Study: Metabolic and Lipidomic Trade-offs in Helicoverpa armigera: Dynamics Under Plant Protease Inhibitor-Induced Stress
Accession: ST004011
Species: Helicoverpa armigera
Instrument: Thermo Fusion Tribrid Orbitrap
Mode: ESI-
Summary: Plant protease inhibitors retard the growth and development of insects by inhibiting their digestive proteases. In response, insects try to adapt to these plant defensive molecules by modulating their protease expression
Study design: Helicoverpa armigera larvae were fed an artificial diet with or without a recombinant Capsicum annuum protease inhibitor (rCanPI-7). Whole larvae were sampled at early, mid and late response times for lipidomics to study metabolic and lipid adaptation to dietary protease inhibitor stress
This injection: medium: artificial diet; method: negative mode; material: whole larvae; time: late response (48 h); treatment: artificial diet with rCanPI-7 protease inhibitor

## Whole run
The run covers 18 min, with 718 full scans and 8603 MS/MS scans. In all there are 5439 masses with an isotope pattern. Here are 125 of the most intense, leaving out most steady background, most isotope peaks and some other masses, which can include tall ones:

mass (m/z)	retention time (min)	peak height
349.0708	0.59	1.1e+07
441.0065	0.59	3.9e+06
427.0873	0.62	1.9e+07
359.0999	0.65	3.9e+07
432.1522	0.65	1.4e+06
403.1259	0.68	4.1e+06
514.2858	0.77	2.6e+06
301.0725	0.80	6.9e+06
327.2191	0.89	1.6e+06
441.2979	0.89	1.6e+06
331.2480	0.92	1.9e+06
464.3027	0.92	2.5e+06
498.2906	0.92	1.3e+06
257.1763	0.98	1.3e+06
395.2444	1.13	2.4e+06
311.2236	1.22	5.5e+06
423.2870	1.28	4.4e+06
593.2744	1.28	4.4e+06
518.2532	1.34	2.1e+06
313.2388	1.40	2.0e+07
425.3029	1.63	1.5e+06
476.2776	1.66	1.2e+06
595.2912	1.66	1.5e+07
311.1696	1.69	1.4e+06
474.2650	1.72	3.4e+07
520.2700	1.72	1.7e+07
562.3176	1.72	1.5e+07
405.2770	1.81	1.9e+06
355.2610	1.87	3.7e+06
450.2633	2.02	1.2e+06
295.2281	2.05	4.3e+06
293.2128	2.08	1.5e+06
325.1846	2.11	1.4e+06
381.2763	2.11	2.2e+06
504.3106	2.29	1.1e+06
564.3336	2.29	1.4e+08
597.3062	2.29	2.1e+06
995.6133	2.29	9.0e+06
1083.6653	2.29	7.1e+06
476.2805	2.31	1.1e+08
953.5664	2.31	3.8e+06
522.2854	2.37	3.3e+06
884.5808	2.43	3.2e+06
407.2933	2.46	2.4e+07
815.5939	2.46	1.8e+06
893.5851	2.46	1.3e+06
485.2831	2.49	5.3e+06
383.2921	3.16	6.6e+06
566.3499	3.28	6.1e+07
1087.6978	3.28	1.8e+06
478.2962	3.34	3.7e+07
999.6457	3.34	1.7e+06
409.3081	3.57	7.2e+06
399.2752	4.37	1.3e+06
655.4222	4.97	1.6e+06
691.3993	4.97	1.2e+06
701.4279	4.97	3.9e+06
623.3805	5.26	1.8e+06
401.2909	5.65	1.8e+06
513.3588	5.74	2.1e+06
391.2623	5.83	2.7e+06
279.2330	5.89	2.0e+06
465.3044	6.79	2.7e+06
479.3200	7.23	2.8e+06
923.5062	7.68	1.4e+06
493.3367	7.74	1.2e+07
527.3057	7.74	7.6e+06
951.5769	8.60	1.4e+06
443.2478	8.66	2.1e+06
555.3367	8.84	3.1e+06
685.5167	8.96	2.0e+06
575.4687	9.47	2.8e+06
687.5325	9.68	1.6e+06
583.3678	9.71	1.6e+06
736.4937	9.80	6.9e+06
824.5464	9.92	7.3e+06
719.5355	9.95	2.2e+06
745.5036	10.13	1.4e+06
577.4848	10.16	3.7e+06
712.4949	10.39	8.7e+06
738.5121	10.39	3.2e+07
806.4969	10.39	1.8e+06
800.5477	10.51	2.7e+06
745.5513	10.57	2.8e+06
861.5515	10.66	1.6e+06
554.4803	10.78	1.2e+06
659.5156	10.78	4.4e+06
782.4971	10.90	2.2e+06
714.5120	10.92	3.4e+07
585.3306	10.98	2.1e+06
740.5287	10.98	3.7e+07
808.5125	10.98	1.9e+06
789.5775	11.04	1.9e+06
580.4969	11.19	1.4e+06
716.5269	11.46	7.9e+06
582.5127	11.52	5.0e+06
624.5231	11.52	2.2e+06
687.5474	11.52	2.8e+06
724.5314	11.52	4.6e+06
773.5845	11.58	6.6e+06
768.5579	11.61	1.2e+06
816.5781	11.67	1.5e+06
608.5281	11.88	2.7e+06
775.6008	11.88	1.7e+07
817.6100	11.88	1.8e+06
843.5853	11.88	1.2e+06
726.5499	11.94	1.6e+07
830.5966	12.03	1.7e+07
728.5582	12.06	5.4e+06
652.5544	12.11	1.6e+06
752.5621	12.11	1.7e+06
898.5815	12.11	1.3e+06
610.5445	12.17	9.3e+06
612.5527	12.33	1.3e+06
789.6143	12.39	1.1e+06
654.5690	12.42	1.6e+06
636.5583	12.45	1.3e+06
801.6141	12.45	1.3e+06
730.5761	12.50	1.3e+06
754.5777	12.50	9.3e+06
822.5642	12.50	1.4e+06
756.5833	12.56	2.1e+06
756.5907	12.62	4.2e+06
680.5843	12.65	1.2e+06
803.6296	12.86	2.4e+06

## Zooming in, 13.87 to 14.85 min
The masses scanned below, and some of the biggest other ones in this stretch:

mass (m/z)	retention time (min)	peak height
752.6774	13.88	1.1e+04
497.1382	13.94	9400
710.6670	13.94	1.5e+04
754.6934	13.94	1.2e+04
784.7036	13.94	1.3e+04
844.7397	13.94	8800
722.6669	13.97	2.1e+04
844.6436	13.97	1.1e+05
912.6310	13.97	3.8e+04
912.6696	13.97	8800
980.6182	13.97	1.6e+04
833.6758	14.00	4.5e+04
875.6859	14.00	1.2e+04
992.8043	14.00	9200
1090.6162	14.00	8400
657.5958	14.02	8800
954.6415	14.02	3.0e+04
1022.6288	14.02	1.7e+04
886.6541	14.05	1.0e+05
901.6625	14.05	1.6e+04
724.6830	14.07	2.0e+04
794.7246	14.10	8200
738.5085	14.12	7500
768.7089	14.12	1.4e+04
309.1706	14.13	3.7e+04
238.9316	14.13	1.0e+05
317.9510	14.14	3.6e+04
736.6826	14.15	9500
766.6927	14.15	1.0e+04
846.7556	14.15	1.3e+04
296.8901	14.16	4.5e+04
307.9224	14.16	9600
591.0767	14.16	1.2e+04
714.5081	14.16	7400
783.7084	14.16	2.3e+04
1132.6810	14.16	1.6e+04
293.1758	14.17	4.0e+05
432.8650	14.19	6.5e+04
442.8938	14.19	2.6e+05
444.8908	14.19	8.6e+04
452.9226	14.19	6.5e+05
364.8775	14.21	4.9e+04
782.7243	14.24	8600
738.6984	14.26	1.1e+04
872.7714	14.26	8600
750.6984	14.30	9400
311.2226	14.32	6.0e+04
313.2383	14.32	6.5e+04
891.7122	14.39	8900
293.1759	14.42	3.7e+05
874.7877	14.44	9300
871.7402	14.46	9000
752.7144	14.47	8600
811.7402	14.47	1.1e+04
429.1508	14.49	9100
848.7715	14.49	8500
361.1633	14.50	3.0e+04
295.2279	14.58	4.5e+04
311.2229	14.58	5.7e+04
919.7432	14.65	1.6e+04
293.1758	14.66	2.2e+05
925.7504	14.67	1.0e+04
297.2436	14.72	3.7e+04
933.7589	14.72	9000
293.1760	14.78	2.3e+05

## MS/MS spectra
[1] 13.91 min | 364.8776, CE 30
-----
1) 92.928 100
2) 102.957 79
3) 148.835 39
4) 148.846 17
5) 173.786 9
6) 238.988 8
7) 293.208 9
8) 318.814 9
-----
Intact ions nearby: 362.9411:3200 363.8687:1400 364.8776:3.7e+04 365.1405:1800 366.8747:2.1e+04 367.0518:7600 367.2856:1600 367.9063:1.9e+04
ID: Reads as inorganic or metal-containing ion.

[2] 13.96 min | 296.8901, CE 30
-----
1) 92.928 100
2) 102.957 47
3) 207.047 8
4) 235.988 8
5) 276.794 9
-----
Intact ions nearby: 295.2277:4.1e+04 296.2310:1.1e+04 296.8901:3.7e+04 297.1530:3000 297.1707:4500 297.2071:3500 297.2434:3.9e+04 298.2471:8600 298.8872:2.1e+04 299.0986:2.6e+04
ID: Reads as inorganic or metal-containing ion. The spectrum may be mixed.

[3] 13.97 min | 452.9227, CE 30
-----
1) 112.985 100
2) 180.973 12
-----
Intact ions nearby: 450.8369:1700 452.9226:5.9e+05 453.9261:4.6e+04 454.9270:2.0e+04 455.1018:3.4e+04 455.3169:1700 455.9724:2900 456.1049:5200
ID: Reads as salt cluster ion (C7H7O14Na6-).

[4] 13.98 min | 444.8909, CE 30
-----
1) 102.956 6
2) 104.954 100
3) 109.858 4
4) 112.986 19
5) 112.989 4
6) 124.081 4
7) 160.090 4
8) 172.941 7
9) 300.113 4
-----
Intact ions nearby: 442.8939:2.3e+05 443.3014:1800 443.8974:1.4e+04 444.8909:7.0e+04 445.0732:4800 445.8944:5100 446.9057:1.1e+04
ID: Reads as inorganic or metal-containing ion.

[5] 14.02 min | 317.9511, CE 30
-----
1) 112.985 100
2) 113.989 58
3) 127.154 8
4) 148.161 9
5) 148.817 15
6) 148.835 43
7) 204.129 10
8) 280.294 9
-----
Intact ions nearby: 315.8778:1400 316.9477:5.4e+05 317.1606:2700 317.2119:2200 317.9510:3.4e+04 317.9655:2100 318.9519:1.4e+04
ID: Reads as inorganic or metal-containing ion.

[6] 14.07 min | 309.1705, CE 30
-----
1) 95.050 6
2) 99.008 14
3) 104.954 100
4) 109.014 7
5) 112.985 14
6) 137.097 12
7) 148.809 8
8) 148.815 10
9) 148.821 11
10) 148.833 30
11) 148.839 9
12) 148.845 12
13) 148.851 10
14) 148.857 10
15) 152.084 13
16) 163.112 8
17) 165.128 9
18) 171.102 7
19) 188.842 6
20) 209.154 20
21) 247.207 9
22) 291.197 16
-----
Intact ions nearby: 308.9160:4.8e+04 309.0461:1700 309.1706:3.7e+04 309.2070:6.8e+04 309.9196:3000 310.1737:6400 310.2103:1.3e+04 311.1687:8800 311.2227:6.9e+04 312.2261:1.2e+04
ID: Tentative composition C17H25O5-. This spectrum alone may not be enough to confirm it. Some main peaks are unassigned, so the spectrum may be mixed. The spectrum may be mixed.

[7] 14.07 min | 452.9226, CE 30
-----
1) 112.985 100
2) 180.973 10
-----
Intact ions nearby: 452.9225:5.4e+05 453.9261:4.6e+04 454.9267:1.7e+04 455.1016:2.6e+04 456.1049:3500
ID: Reads as salt cluster ion (C7H7O14Na6-).

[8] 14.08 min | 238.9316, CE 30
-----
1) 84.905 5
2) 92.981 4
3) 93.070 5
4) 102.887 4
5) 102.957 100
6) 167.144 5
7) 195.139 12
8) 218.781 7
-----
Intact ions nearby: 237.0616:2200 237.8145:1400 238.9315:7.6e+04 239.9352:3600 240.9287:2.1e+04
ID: Reads as inorganic or metal-containing ion.

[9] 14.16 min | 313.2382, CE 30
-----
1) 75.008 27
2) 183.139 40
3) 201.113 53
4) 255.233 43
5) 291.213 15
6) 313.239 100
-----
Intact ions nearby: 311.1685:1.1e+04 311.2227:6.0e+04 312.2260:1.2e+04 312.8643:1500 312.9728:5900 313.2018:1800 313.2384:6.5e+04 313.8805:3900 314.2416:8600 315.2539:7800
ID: Composition C18H33O4-; not identified further. Likely class: Fatty Acyls.
Peak formulas, by exact mass:
  313.239 = C18H33O4- (precursor)
  255.233 = C16H31O2- (C2H2O2 lost)
  201.113 = C10H17O4-
  183.139 = C11H19O2-
  75.008 = C2H3O3-

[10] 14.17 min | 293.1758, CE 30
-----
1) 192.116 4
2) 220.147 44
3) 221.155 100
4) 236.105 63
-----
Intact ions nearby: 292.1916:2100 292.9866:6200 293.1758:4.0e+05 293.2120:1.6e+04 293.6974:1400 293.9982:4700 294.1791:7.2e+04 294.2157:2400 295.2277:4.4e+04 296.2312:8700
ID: C17H25O4-; most likely C17H26O4 as [M-H]-. No structure assigned.
Peak formulas, by exact mass:
  236.105 = C13H16O4-•
  221.155 = C14H21O2- (C3H4O2 lost)
  220.147 = C14H20O2-•
Possible structures for C17H26O4 [M-H]- (probability):
  CC(C)(C)C1=CC(O)(CCC(=O)O)C=C(C(C)(C)C)C1=O, p=36%
  CCOC(=O)C1=CC(O)(C(C)(C)C)C(=O)C(C(C)(C)C)=C1, p=4%
  (3,5-ditert-butyl-4-hydroxyphenyl) 3-hydroxypropanoate, CC(C)(C)c1cc(OC(=O)CCO)cc(C(C)(C)C)c1O, p=4%
  other, p=56%

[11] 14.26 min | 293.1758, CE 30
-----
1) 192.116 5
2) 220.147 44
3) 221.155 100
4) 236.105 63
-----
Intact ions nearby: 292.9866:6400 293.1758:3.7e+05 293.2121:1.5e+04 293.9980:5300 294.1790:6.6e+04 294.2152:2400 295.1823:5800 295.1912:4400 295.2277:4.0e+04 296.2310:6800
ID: C17H25O4-; most likely C17H26O4 as [M-H]-. No structure assigned.
Peak formulas, by exact mass:
  236.105 = C13H16O4-•
  221.155 = C14H21O2- (C3H4O2 lost)
  220.147 = C14H20O2-•
Possible structures for C17H26O4 [M-H]- (probability):
  CC(C)(C)C1=CC(O)(CCC(=O)O)C=C(C(C)(C)C)C1=O, p=36%
  CCOC(=O)C1=CC(O)(C(C)(C)C)C(=O)C(C(C)(C)C)=C1, p=4%
  (3,5-ditert-butyl-4-hydroxyphenyl) 3-hydroxypropanoate, CC(C)(C)c1cc(OC(=O)CCO)cc(C(C)(C)C)c1O, p=4%
  other, p=56%

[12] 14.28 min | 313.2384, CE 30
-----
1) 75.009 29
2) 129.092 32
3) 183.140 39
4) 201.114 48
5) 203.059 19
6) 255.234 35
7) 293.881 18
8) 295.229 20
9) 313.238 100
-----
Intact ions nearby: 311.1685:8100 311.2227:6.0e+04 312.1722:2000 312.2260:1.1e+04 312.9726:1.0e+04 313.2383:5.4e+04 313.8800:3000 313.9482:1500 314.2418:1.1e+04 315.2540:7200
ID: Composition C18H33O4-; not identified further. Likely class: Fatty Acyls. Possibly formed in the source.
Peak formulas, by exact mass:
  313.238 = C18H33O4- (precursor)
  295.229 = C18H31O3- (H2O lost)
  255.234 = C16H31O2- (C2H2O2 lost)
  201.114 = C10H17O4-
  183.140 = C11H19O2-
  129.092 = C7H13O2-
  75.009 = C2H3O3-

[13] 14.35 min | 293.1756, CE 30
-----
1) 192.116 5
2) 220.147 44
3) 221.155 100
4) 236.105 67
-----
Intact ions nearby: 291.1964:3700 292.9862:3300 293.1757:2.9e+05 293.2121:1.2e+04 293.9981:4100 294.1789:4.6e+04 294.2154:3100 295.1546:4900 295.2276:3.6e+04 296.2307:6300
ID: C17H25O4-; most likely C17H26O4 as [M-H]-. No structure assigned.
Peak formulas, by exact mass:
  236.105 = C13H16O4-•
  221.155 = C14H21O2- (C3H4O2 lost)
  220.147 = C14H20O2-•
Possible structures for C17H26O4 [M-H]- (probability):
  CC(C)(C)C1=CC(O)(CCC(=O)O)C=C(C(C)(C)C)C1=O, p=36%
  CCOC(=O)C1=CC(O)(C(C)(C)C)C(=O)C(C(C)(C)C)=C1, p=4%
  (3,5-ditert-butyl-4-hydroxyphenyl) 3-hydroxypropanoate, CC(C)(C)c1cc(OC(=O)CCO)cc(C(C)(C)C)c1O, p=4%
  other, p=56%

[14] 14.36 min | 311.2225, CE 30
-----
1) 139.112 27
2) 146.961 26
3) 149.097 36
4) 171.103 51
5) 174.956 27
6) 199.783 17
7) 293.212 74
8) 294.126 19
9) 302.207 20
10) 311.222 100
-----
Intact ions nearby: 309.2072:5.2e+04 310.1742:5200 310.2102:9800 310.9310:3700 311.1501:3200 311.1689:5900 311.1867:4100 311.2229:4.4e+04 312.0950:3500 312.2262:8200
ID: Composition C18H31O4-; not identified further.
Peak formulas, by exact mass:
  311.222 = C18H31O4- (precursor)
  293.212 = C18H29O3- (H2O lost)
  171.103 = C9H15O3-
  149.097 = C10H13O-
  139.112 = C9H15O-

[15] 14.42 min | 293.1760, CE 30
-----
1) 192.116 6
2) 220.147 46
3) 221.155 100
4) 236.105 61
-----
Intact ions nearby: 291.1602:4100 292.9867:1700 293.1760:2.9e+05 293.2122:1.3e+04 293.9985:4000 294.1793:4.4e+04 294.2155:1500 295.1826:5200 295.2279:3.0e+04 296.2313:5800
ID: Composition C17H25O4-; not identified further.
Peak formulas, by exact mass:
  236.105 = C13H16O4-•
  221.155 = C14H21O2- (C3H4O2 lost)
  220.147 = C14H20O2-•

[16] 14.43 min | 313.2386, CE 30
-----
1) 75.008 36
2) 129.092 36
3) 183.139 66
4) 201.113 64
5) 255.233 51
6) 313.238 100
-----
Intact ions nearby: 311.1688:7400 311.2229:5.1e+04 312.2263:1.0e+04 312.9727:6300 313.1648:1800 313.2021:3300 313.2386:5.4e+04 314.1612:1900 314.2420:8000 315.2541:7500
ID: Composition C18H33O4-; not identified further. Likely class: Fatty Acyls.
Peak formulas, by exact mass:
  313.238 = C18H33O4- (precursor)
  255.233 = C16H31O2- (C2H2O2 lost)
  201.113 = C10H17O4-
  183.139 = C11H19O2-
  129.092 = C7H13O2-
  75.008 = C2H3O3-

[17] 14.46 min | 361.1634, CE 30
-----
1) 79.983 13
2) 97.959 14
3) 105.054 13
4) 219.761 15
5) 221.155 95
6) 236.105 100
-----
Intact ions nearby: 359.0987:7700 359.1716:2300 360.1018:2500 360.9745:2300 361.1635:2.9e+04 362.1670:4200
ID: C18H26NaO6-; most likely C17H26O4 as [M-H+HCOONa]-. No structure assigned. This ion alone may not settle the call.
Peak formulas, by exact mass:
  236.105 = C13H16O4-•
  221.155 = C14H21O2-

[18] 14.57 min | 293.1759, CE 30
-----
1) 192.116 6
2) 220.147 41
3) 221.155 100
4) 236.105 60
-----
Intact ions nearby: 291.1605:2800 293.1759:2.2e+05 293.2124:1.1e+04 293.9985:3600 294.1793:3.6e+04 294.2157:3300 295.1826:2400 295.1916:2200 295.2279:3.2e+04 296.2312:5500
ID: Composition C17H25O4-; not identified further.
Peak formulas, by exact mass:
  236.105 = C13H16O4-•
  221.155 = C14H21O2- (C3H4O2 lost)
  220.147 = C14H20O2-•

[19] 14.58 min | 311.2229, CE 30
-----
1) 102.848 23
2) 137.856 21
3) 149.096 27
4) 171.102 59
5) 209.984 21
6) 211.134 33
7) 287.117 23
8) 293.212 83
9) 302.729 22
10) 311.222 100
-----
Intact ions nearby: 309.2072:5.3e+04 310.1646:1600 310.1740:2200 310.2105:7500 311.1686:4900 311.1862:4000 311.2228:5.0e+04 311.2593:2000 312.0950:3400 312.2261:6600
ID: Composition C18H31O4-; not identified further. Likely class: Fatty Acyls.
Peak formulas, by exact mass:
  311.222 = C18H31O4- (precursor)
  293.212 = C18H29O3- (H2O lost)
  211.134 = C12H19O3-
  171.102 = C9H15O3-
  149.096 = C10H13O-

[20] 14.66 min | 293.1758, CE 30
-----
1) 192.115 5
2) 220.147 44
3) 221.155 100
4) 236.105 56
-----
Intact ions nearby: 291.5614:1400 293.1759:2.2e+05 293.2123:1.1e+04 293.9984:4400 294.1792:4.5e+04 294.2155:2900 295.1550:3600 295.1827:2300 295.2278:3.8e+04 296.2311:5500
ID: C17H25O4-; most likely C17H26O4 as [M-H]-. No structure assigned.
Peak formulas, by exact mass:
  236.105 = C13H16O4-•
  221.155 = C14H21O2- (C3H4O2 lost)
  220.147 = C14H20O2-•
Possible structures for C17H26O4 [M-H]- (probability):
  CC(C)(C)C1=CC(O)(CCC(=O)O)C=C(C(C)(C)C)C1=O, p=36%
  CCOC(=O)C1=CC(O)(C(C)(C)C)C(=O)C(C(C)(C)C)=C1, p=4%
  (3,5-ditert-butyl-4-hydroxyphenyl) 3-hydroxypropanoate, CC(C)(C)c1cc(OC(=O)CCO)cc(C(C)(C)C)c1O, p=4%
  other, p=56%

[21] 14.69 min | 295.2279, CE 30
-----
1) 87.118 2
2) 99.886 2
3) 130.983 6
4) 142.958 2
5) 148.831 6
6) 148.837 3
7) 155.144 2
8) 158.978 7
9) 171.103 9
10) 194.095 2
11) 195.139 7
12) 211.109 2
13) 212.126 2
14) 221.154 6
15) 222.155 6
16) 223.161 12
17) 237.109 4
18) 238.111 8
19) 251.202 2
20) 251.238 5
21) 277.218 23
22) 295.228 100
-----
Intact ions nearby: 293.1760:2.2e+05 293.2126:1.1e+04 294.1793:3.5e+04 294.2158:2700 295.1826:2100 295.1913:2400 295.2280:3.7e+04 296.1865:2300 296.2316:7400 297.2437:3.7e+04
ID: Composition C18H31O3-; not identified further. Likely class: Fatty Acyls.
Peak formulas, by exact mass:
  295.228 = C18H31O3- (precursor)
  277.218 = C18H29O2- (H2O lost)
  251.238 = C17H31O- (CO2 lost)
  251.202 = C16H27O2- (C2H4O lost)
  221.154 = C14H21O2- (C4H10O lost)
  195.139 = C12H19O2-
  171.103 = C9H15O3-
  155.144 = C10H19O-
  87.118 = C6H15-

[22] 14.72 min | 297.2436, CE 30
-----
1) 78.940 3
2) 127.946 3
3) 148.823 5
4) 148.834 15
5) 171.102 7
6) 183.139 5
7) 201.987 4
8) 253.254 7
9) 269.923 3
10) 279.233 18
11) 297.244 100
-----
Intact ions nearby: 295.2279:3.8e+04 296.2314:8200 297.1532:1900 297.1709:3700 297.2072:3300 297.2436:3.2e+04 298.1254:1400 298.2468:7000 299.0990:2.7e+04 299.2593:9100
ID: Composition C18H33O3-; not identified further. Likely class: Fatty Acyls.
Peak formulas, by exact mass:
  297.244 = C18H33O3- (precursor)
  279.233 = C18H31O2- (H2O lost)
  253.254 = C17H33O- (CO2 lost)
  183.139 = C11H19O2-
  171.102 = C9H15O3-

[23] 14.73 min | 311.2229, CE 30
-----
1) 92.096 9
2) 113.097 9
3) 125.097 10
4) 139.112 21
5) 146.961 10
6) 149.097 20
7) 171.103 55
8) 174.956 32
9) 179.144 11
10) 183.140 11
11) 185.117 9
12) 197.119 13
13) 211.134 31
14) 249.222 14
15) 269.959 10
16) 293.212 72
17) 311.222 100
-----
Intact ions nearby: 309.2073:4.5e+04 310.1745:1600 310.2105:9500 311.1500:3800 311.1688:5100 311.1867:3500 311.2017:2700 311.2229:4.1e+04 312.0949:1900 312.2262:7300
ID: Composition C18H31O4-; not identified further. Likely class: Fatty Acyls.
Peak formulas, by exact mass:
  311.222 = C18H31O4- (precursor)
  293.212 = C18H29O3- (H2O lost)
  249.222 = C17H29O- (CH2O3 lost)
  211.134 = C12H19O3-
  197.119 = C11H17O3-
  185.117 = C10H17O3-
  183.140 = C11H19O2-
  179.144 = C12H19O-
  171.103 = C9H15O3-
  149.097 = C10H13O-
  139.112 = C9H15O-
  125.097 = C8H13O-
  113.097 = C7H13O-

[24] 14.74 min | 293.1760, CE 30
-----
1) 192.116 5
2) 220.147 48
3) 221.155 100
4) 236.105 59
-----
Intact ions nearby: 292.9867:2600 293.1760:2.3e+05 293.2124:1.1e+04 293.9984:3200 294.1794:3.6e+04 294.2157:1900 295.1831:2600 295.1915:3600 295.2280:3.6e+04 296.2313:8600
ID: Level 4: C17H25O4-.
Peak formulas, by exact mass:
  236.105 = C13H16O4-•
  221.155 = C14H21O2- (C3H4O2 lost)
  220.147 = C14H20O2-•

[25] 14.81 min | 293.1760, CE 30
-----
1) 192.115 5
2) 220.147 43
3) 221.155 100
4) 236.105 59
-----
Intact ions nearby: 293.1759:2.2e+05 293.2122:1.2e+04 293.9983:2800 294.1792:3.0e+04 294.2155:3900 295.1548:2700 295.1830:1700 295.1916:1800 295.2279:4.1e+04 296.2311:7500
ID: C17H25O4-; most likely C17H26O4 as [M-H]-. No structure assigned.
Peak formulas, by exact mass:
  236.105 = C13H16O4-•
  221.155 = C14H21O2- (C3H4O2 lost)
  220.147 = C14H20O2-•
Possible structures for C17H26O4 [M-H]- (probability):
  CC(C)(C)C1=CC(O)(CCC(=O)O)C=C(C(C)(C)C)C1=O, p=36%
  CCOC(=O)C1=CC(O)(C(C)(C)C)C(=O)C(C(C)(C)C)=C1, p=4%
  (3,5-ditert-butyl-4-hydroxyphenyl) 3-hydroxypropanoate, CC(C)(C)c1cc(OC(=O)CCO)cc(C(C)(C)C)c1O, p=4%
  other, p=56%

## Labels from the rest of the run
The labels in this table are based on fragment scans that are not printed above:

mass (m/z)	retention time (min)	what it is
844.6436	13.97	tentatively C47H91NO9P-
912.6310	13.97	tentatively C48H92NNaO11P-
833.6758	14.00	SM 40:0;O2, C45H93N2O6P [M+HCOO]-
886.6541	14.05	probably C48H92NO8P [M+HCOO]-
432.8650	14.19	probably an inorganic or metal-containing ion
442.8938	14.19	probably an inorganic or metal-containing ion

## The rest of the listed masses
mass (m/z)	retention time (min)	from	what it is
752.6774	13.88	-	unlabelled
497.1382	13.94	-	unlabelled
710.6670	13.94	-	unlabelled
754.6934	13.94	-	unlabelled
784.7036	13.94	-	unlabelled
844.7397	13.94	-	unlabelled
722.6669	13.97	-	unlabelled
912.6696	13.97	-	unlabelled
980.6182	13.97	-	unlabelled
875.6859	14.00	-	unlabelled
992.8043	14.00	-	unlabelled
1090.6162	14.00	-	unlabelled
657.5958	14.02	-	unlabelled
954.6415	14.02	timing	probably [M+HCOO+HCOONa]- of the molecule that gives 886.6541 (C48H92NO8P)
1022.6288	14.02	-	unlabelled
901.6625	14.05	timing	probably [M+HCOO+HCOONa]- of the molecule that gives 833.6758 (SM 40:0;O2)
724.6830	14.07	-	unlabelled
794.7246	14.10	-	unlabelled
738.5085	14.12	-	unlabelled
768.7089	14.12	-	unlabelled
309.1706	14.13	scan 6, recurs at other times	tentatively C17H25O5- (the spectrum may be mixed) (perhaps background, or a peak's tail)
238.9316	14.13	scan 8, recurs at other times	probably an inorganic or metal-containing ion (perhaps background, or a peak's tail)
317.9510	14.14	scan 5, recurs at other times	probably an inorganic or metal-containing ion (perhaps background, or a peak's tail)
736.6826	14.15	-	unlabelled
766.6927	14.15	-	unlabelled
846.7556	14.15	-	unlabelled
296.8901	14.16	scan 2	probably an inorganic or metal-containing ion
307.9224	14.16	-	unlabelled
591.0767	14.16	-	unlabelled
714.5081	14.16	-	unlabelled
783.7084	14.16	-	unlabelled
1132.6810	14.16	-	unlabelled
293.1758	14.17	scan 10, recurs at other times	probably C17H26O4 [M-H]- (perhaps background, or a peak's tail)
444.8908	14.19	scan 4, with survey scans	probably an isotope peak of 442.8938
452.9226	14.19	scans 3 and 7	probably a salt cluster ion
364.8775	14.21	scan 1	probably an inorganic or metal-containing ion
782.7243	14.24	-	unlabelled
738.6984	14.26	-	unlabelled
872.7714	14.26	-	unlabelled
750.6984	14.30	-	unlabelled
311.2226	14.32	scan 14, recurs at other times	C18H31O4- (perhaps background, or a peak's tail)
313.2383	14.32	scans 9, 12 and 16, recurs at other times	C18H33O4- (perhaps background, or a peak's tail)
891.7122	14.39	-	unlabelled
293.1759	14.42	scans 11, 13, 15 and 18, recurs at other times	probably C17H26O4 [M-H]- (perhaps background, or a peak's tail)
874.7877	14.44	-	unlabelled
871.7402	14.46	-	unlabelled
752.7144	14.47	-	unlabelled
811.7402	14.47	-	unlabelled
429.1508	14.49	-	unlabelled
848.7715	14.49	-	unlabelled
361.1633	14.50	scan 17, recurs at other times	probably C17H26O4 [M-H+HCOONa]- (perhaps background, or a peak's tail)
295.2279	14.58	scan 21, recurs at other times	C18H31O3- (perhaps background, or a peak's tail)
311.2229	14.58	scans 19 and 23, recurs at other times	C18H31O4- (perhaps background, or a peak's tail)
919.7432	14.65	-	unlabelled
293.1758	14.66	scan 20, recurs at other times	probably C17H26O4 [M-H]- (perhaps background, or a peak's tail)
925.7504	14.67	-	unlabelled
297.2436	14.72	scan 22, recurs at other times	C18H33O3- (perhaps background, or a peak's tail)
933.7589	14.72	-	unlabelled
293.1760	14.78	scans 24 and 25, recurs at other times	probably C17H26O4 [M-H]- (perhaps background, or a peak's tail)

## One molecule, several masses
- At 14.00 min, 2 masses probably come from one molecule, SM 40:0;O2 (C45H93N2O6P): 833.6758 [M+HCOO]- and 901.6625 [M+HCOO+HCOONa]-.
- At 14.05 min, 2 masses probably come from one molecule, C48H92NO8P: 886.6541 [M+HCOO]- and 954.6415 [M+HCOO+HCOONa]-.